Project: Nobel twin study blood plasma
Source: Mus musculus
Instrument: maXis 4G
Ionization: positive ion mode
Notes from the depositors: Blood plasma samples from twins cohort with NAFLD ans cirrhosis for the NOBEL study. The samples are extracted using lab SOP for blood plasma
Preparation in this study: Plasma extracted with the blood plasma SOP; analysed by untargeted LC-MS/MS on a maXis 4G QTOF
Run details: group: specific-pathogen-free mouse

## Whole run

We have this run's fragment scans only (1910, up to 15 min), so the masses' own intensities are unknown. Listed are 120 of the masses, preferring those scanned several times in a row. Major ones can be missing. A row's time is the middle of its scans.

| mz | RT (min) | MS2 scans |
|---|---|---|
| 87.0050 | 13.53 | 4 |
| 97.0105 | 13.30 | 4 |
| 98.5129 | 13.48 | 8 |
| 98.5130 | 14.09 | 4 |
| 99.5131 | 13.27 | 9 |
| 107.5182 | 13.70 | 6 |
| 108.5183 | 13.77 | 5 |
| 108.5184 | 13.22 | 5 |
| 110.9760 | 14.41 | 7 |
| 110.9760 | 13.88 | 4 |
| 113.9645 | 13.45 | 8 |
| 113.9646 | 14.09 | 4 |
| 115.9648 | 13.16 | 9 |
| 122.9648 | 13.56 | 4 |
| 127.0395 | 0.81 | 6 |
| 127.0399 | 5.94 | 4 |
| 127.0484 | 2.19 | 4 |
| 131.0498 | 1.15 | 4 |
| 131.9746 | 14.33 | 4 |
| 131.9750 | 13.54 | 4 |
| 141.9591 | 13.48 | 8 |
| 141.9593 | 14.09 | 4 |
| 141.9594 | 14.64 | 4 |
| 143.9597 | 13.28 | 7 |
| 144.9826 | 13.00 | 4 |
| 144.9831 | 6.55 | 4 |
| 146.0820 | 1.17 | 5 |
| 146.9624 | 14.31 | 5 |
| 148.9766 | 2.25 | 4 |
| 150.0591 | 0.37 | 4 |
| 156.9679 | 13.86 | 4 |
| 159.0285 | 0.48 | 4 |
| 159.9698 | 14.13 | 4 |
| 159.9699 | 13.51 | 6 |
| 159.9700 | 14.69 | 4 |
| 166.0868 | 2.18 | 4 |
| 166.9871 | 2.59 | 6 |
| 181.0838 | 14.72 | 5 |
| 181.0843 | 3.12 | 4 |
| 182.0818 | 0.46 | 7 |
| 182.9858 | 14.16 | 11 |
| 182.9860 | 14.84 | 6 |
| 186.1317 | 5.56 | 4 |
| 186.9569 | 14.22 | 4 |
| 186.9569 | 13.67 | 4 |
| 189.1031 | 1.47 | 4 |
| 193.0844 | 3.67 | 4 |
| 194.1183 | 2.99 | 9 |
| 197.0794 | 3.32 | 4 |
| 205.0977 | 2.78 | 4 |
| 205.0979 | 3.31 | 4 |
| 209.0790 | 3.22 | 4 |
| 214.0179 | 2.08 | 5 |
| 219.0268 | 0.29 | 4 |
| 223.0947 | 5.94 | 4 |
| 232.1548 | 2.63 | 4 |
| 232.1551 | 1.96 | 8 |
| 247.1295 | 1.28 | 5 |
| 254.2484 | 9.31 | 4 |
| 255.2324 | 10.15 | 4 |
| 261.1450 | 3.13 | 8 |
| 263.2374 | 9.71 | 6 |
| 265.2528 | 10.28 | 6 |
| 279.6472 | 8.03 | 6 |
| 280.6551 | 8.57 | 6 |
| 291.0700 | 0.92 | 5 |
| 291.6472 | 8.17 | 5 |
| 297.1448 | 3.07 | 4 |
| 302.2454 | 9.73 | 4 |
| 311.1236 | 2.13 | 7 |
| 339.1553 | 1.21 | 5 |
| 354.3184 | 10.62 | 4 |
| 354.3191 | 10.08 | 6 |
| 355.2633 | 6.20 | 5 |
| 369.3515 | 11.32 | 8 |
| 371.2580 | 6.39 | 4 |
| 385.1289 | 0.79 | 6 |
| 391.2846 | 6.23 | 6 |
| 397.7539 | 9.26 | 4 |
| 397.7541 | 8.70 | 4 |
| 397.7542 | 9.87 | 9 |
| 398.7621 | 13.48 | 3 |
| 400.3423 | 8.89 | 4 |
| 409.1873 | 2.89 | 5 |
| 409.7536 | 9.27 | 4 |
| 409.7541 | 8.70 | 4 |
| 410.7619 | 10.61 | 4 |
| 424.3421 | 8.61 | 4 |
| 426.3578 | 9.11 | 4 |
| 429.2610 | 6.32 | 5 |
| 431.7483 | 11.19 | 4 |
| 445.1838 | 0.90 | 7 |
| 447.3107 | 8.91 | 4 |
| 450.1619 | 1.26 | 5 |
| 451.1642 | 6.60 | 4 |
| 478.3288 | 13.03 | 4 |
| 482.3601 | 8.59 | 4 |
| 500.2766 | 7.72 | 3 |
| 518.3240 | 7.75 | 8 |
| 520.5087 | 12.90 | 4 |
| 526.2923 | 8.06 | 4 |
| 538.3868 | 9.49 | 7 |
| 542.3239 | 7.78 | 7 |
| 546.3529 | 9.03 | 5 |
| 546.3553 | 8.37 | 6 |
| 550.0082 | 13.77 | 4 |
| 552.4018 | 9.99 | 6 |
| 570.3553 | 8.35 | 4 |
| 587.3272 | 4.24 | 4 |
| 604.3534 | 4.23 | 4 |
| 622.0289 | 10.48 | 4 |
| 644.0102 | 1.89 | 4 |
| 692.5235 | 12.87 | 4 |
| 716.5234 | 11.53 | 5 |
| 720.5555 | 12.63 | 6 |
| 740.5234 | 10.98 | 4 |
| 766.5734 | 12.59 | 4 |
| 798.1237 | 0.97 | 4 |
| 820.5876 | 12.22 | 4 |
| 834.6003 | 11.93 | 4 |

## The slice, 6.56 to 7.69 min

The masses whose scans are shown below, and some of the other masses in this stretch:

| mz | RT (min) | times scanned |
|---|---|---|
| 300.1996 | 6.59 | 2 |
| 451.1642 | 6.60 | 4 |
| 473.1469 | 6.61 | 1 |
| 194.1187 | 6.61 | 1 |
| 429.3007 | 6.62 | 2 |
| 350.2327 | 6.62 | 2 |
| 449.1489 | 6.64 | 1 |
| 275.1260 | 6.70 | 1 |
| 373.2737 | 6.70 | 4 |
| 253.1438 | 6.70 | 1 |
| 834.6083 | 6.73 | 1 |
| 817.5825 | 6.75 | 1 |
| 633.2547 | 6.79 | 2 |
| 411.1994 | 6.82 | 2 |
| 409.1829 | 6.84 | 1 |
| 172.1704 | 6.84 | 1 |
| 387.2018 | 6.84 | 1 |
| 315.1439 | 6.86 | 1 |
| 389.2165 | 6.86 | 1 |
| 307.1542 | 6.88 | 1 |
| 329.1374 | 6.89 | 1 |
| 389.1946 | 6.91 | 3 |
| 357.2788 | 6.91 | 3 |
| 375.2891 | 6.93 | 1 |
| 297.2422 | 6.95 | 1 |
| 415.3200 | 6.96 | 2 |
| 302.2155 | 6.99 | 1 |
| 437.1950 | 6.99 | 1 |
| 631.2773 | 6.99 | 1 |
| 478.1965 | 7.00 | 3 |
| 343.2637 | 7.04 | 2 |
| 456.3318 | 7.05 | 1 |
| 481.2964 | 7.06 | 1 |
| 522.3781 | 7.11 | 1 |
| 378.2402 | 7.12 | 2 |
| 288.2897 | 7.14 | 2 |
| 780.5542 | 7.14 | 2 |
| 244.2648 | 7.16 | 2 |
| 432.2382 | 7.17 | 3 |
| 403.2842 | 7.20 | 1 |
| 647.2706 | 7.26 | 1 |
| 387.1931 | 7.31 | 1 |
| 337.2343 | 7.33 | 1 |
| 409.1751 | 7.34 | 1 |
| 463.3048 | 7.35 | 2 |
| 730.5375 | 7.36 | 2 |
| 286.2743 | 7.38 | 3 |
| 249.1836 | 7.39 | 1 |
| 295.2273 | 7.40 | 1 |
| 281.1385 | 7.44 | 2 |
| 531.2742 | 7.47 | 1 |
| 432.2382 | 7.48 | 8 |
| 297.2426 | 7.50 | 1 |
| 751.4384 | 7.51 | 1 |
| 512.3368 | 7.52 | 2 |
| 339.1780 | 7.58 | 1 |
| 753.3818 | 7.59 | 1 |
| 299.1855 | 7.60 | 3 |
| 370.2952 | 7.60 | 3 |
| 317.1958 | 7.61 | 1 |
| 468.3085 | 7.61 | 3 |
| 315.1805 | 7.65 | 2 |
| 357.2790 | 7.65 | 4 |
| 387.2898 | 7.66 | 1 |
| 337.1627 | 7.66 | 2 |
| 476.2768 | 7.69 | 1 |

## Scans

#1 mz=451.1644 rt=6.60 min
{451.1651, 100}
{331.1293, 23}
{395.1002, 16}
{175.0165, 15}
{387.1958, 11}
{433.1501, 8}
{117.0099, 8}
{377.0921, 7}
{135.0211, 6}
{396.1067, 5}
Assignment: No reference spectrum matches. Formula candidates: C21H28N2O7P+ 0.12.

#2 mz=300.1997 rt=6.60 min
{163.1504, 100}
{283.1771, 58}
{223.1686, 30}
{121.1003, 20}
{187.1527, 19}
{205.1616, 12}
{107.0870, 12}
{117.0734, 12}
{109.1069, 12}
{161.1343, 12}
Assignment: Composition C16H30NO2S+; not identified further. A better scan would help confirm this.

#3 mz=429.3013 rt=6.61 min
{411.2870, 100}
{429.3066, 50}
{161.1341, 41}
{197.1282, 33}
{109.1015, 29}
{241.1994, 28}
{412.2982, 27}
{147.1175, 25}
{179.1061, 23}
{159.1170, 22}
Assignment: Ion formula probably C27H41O4+.

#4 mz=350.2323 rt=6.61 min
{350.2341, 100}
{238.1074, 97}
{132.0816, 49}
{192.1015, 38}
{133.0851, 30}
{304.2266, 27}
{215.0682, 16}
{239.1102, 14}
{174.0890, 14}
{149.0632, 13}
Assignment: Composition C20H32NO4+; not identified further.

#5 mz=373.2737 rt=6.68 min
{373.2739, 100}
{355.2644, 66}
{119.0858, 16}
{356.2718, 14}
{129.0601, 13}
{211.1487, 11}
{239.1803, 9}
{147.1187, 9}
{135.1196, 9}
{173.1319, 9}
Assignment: Composition C24H37O3+; not identified further. Class: Steroids and steroid derivatives.
Annotated peaks: m/z 373.2739 C24H37O3+ precursor; m/z 356.2718 C24H36O2+•; m/z 355.2644 C24H35O2+ (loss of H2O); m/z 239.1803 C18H23+; m/z 211.1487 C16H19+; m/z 119.0858 C9H11+

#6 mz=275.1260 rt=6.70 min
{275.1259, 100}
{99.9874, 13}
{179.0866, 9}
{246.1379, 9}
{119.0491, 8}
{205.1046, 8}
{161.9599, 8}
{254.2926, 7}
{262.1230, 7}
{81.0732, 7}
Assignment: Composition C14H20NaO4+; not identified further. Another ion of the same compound would help confirm this.

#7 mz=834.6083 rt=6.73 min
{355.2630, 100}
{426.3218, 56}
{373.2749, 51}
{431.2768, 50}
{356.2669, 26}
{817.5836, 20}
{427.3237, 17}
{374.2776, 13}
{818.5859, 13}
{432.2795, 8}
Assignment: Composition C48H84NO10+; not identified further. Class: Steroids and steroid derivatives.
Annotated peaks: m/z 817.5836 C48H81O10+ (loss of NH3); m/z 431.2768 C33H35+; m/z 426.3218 C24H44NO5+; m/z 373.2749 C24H37O3+; m/z 355.2630 C24H35O2+

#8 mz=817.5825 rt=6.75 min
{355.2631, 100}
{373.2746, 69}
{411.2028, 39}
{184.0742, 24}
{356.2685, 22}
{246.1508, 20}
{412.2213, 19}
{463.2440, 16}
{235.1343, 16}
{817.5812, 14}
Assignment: Ion formula probably C48H81O10+.

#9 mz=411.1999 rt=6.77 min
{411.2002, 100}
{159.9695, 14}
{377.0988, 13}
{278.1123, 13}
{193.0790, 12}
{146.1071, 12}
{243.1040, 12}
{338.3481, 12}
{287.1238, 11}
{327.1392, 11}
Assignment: Ion formula probably C19H32NaO8+. Another ion of the same compound would help confirm this.

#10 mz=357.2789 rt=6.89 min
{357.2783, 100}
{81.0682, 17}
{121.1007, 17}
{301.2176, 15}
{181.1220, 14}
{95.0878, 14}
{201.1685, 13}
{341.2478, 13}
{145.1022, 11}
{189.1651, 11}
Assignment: Ion formula probably C24H37O2+.

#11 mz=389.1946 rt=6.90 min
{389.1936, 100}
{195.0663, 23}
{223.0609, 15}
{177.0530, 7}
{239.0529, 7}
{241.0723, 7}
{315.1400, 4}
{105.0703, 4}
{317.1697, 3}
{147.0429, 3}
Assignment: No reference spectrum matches. Formula: undetermined. Small ions: 105.0703 C8H9+.

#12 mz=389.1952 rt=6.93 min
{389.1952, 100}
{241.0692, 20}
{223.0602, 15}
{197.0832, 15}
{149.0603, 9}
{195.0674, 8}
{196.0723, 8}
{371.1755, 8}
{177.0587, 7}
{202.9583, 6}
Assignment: Ion formula probably C22H29O6+. A better scan would help confirm this.

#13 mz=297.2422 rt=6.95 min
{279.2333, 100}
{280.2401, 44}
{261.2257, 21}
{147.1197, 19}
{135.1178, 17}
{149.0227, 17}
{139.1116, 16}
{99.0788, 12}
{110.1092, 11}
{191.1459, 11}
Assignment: Composition C18H33O3+; not identified further.
Annotated peaks: m/z 279.2333 C18H31O2+ (loss of H2O); m/z 139.1116 C9H15O+; m/z 135.1178 C10H15+

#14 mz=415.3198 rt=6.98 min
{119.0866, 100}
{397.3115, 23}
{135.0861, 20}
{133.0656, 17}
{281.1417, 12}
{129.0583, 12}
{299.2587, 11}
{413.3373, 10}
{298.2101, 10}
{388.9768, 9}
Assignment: Composition C27H43O3+; not identified further.
Annotated peaks: m/z 397.3115 C27H41O2+ (loss of H2O); m/z 299.2587 C18H35O3+; m/z 133.0656 C9H9O+; m/z 119.0866 C9H11+

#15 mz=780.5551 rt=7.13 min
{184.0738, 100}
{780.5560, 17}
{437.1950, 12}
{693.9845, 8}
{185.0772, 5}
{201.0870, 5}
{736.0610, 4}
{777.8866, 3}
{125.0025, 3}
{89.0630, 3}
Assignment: phosphatidylcholine; PC 36:5; C44H78NO8P; [M+H]+. Only the total of carbons and double bonds is known.
Annotated peaks: m/z 780.5560 C44H79NO8P+ precursor; m/z 184.0738 C5H15NO4P+

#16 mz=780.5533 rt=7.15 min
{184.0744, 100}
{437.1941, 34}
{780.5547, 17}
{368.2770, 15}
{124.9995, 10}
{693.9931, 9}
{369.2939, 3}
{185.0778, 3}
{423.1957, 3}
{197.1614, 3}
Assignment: C44H79NO8P+; most likely C44H78NO8P as [M+H]+. No structure assigned. Class: Glycerophospholipids.
Annotated peaks: m/z 780.5547 C44H79NO8P+ precursor; m/z 184.0744 C5H15NO4P+; m/z 124.9995 C2H6O4P+

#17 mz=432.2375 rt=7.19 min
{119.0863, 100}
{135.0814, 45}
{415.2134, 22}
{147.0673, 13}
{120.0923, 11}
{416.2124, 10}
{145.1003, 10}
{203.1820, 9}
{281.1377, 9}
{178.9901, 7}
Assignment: Ion formula probably C24H34NO6+. Another ion of the same compound would help confirm this.
Annotated peaks: m/z 415.2134 C24H31O6+ (loss of NH3); m/z 135.0814 C9H11O+; m/z 119.0863 C9H11+

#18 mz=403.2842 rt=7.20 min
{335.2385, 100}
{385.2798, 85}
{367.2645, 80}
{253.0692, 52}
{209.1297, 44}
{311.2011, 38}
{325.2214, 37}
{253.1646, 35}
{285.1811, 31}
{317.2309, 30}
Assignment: Composition C25H39O4+; not identified further. Some main peaks are unassigned, so the spectrum may be mixed.

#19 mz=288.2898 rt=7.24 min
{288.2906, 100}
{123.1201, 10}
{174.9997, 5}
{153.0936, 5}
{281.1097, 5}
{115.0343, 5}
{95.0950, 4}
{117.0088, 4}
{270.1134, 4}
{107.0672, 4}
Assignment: Ion formula probably C17H38NO2+.

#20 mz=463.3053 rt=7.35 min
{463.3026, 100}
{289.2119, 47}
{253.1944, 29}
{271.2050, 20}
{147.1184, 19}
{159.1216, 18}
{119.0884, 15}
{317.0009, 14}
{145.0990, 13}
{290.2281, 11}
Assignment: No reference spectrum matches. Formula: undetermined.

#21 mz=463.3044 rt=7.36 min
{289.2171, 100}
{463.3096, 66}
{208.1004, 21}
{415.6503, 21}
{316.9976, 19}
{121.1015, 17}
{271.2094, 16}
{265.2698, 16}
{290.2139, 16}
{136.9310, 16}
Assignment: Ion formula probably C27H43O6+.

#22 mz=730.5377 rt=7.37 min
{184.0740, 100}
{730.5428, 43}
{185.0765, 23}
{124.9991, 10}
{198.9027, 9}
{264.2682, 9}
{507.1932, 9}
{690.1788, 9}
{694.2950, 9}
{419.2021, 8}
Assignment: Fragments are those of a phosphatidylcholine. Mass fits PC 32:2, C40H76NO8P, as [M+H]+.
Annotated peaks: m/z 730.5428 C40H77NO8P+ precursor; m/z 184.0740 C5H15NO4P+

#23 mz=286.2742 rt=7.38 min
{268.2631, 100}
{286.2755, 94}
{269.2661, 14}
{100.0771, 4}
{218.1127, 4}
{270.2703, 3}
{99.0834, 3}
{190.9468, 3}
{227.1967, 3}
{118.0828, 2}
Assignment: Composition C17H36NO2+; not identified further. A better scan would help confirm this.

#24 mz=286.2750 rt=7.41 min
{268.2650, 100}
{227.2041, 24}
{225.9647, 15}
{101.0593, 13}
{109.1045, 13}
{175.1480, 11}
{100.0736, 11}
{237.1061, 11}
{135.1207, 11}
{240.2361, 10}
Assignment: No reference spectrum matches. Formula candidates: C17H36NO2+ 0.16. Neutral losses: H2O to 268.2650.

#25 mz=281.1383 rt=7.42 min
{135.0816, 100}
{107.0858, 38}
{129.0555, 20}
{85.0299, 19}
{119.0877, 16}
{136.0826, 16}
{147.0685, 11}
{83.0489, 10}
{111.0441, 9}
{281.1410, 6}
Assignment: Composition C15H21O5+; not identified further. A better scan would help confirm this.
Annotated peaks: m/z 281.1410 C15H21O5+ precursor; m/z 135.0816 C9H11O+; m/z 129.0555 C6H9O3+; m/z 111.0441 C6H7O2+; m/z 107.0858 C8H11+; m/z 83.0489 C5H7O+

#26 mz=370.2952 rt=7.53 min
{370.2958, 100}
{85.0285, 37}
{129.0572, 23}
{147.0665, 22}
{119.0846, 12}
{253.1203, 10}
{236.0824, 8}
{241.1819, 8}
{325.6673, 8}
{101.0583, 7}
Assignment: Ion formula probably C21H40NO4+.

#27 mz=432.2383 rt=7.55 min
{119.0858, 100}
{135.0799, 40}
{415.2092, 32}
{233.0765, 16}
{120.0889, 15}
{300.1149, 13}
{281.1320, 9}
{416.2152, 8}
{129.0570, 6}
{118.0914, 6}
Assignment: Composition C24H34NO6+; not identified further.
Annotated peaks: m/z 300.1149 C21H16O2+•; m/z 119.0858 C9H11+

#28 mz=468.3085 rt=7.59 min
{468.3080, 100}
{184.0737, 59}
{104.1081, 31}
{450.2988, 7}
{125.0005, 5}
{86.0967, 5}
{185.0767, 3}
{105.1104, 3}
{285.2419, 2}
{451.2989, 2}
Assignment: Level 3: LPC 14:0 | C22H46NO7P | [M+H]+.
Annotated peaks: m/z 468.3080 C22H47NO7P+ precursor; m/z 450.2988 C22H45NO6P+ (loss of H2O); m/z 184.0737 C5H15NO4P+; m/z 125.0005 C2H6O4P+; m/z 104.1081 C5H14NO+; m/z 86.0967 C5H12N+

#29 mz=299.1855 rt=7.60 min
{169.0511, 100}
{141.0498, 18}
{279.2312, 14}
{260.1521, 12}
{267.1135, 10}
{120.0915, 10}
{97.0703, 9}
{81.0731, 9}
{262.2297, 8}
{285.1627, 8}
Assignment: Ion formula probably C16H27O5+.
Chance of each structure for C16H26O5 [M+H]+: Artemether, COC1OC2OC3(C)CCC4C(C)CCC(C1C)C24OO3 (12%); something else (88%)
Annotated peaks: m/z 169.0511 C8H9O4+

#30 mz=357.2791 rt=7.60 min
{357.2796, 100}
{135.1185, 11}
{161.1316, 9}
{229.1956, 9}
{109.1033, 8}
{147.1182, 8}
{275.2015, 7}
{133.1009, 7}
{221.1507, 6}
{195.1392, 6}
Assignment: Composition C24H37O2+; not identified further.

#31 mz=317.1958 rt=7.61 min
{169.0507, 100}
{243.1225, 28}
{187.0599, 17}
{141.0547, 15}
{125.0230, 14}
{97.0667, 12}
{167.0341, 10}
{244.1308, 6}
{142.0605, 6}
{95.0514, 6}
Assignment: C16H29O6+; most likely C16H28O6 as [M+H]+. No structure assigned.
Annotated peaks: m/z 187.0599 C8H11O5+; m/z 169.0507 C8H9O4+; m/z 167.0341 C8H7O4+; m/z 141.0547 C7H9O3+; m/z 125.0230 C6H5O3+

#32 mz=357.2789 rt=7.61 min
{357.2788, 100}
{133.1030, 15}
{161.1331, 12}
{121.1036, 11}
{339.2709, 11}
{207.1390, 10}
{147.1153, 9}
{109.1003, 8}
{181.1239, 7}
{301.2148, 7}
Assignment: Composition C24H37O2+; not identified further.

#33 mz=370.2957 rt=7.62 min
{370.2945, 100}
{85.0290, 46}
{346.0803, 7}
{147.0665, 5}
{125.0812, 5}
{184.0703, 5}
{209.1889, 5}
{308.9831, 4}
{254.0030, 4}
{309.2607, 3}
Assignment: Composition C21H40NO4+; not identified further.
Annotated peaks: m/z 370.2945 C21H40NO4+ precursor; m/z 147.0665 C6H11O4+; m/z 85.0290 C4H5O2+

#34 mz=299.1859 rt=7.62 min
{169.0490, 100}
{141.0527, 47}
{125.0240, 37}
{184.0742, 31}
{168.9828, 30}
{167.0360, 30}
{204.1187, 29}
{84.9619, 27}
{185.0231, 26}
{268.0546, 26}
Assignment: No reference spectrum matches. Formula: undetermined. Small ions: 125.0240 C6H5O3+.

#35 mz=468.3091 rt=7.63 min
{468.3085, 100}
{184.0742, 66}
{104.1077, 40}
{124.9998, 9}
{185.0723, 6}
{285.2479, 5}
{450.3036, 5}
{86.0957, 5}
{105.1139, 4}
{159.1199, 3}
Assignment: Fragments are those of a lysophosphatidylcholine. Mass fits LPC 14:0, C22H46NO7P, as [M+H]+.
Annotated peaks: m/z 468.3085 C22H47NO7P+ precursor; m/z 184.0742 C5H15NO4P+; m/z 124.9998 C2H6O4P+; m/z 104.1077 C5H14NO+

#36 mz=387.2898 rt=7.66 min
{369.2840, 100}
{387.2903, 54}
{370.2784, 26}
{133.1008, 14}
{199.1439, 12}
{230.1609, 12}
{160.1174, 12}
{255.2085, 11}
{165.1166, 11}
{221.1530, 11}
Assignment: Ion formula probably C25H39O3+.

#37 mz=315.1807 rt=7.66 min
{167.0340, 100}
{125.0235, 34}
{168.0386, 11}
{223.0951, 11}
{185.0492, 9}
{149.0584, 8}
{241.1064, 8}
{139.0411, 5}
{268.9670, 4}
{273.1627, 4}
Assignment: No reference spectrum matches. Formula candidates: C16H27O6+ 0.25.

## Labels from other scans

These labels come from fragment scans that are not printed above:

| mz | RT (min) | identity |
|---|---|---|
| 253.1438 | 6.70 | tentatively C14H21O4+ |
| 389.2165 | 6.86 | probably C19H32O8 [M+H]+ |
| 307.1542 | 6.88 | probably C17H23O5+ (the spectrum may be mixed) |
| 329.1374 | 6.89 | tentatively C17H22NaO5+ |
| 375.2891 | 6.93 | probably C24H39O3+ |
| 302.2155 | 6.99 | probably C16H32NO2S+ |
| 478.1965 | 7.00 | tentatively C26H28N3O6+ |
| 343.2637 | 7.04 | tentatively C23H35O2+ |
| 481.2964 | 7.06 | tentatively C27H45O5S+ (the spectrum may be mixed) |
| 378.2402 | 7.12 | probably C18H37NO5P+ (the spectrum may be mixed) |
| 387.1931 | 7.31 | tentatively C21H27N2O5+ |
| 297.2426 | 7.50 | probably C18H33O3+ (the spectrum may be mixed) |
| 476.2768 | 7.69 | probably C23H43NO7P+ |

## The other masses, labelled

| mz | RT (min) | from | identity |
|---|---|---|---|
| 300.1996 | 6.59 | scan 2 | probably C16H30NO2S+ |
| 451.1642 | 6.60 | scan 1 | unlabelled |
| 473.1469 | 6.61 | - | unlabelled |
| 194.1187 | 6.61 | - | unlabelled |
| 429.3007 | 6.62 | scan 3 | tentatively C27H41O4+ |
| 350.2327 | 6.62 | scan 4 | probably C20H32NO4+ |
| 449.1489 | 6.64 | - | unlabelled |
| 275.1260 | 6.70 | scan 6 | probably C14H20NaO4+ |
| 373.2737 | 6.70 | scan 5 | C24H37O3+ |
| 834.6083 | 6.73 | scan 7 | C48H84NO10+ |
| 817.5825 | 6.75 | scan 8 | tentatively C48H81O10+ |
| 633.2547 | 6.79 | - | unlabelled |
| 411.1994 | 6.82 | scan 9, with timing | probably [M+Na]+ of the molecule that gives 389.2165 (C19H32O8) |
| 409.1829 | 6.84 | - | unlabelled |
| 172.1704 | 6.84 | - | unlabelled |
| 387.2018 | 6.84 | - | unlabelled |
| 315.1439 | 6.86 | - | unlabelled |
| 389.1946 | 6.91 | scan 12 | tentatively C22H29O6+ |
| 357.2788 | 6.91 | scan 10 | tentatively C24H37O2+ |
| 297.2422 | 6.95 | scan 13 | C18H33O3+ |
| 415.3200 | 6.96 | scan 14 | C27H43O3+ |
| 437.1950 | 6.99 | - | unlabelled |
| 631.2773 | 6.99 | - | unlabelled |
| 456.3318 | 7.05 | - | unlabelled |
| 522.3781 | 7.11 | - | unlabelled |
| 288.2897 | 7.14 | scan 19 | tentatively C17H38NO2+ |
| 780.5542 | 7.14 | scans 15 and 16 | PC 36:5, C44H78NO8P [M+H]+ |
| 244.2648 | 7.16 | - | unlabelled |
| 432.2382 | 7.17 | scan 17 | tentatively C24H34NO6+ |
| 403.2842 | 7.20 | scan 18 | probably C25H39O4+ (the spectrum may be mixed) |
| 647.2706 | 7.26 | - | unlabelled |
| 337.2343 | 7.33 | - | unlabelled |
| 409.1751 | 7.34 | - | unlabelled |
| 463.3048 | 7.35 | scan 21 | tentatively C27H43O6+ |
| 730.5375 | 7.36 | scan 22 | PC 32:2, C40H76NO8P [M+H]+ |
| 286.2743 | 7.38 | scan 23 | probably C17H36NO2+ |
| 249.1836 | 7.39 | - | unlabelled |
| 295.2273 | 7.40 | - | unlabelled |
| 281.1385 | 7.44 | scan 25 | probably C15H21O5+ |
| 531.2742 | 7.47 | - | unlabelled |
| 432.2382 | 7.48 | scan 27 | C24H34NO6+ |
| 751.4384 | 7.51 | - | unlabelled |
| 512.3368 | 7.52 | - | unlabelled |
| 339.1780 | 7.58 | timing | probably [M+Na]+ of the molecule that gives 317.1958 (C16H28O6) |
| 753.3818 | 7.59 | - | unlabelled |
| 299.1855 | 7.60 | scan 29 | tentatively C16H27O5+ |
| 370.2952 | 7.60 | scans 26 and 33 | tentatively C21H40NO4+ |
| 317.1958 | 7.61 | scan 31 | probably C16H28O6 [M+H]+ |
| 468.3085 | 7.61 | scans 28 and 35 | LPC 14:0, C22H46NO7P [M+H]+ |
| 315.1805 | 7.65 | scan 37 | unlabelled |
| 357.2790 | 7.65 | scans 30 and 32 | probably C24H37O2+ |
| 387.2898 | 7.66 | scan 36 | tentatively C25H39O3+ |
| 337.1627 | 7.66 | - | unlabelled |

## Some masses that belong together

- At 6.86 min, 2 masses probably come from one molecule, C19H32O8: 389.2165 [M+H]+ and 411.1994 [M+Na]+.
- At 7.61 min, 2 masses probably come from one molecule, C16H28O6: 317.1958 [M+H]+ and 339.1780 [M+Na]+.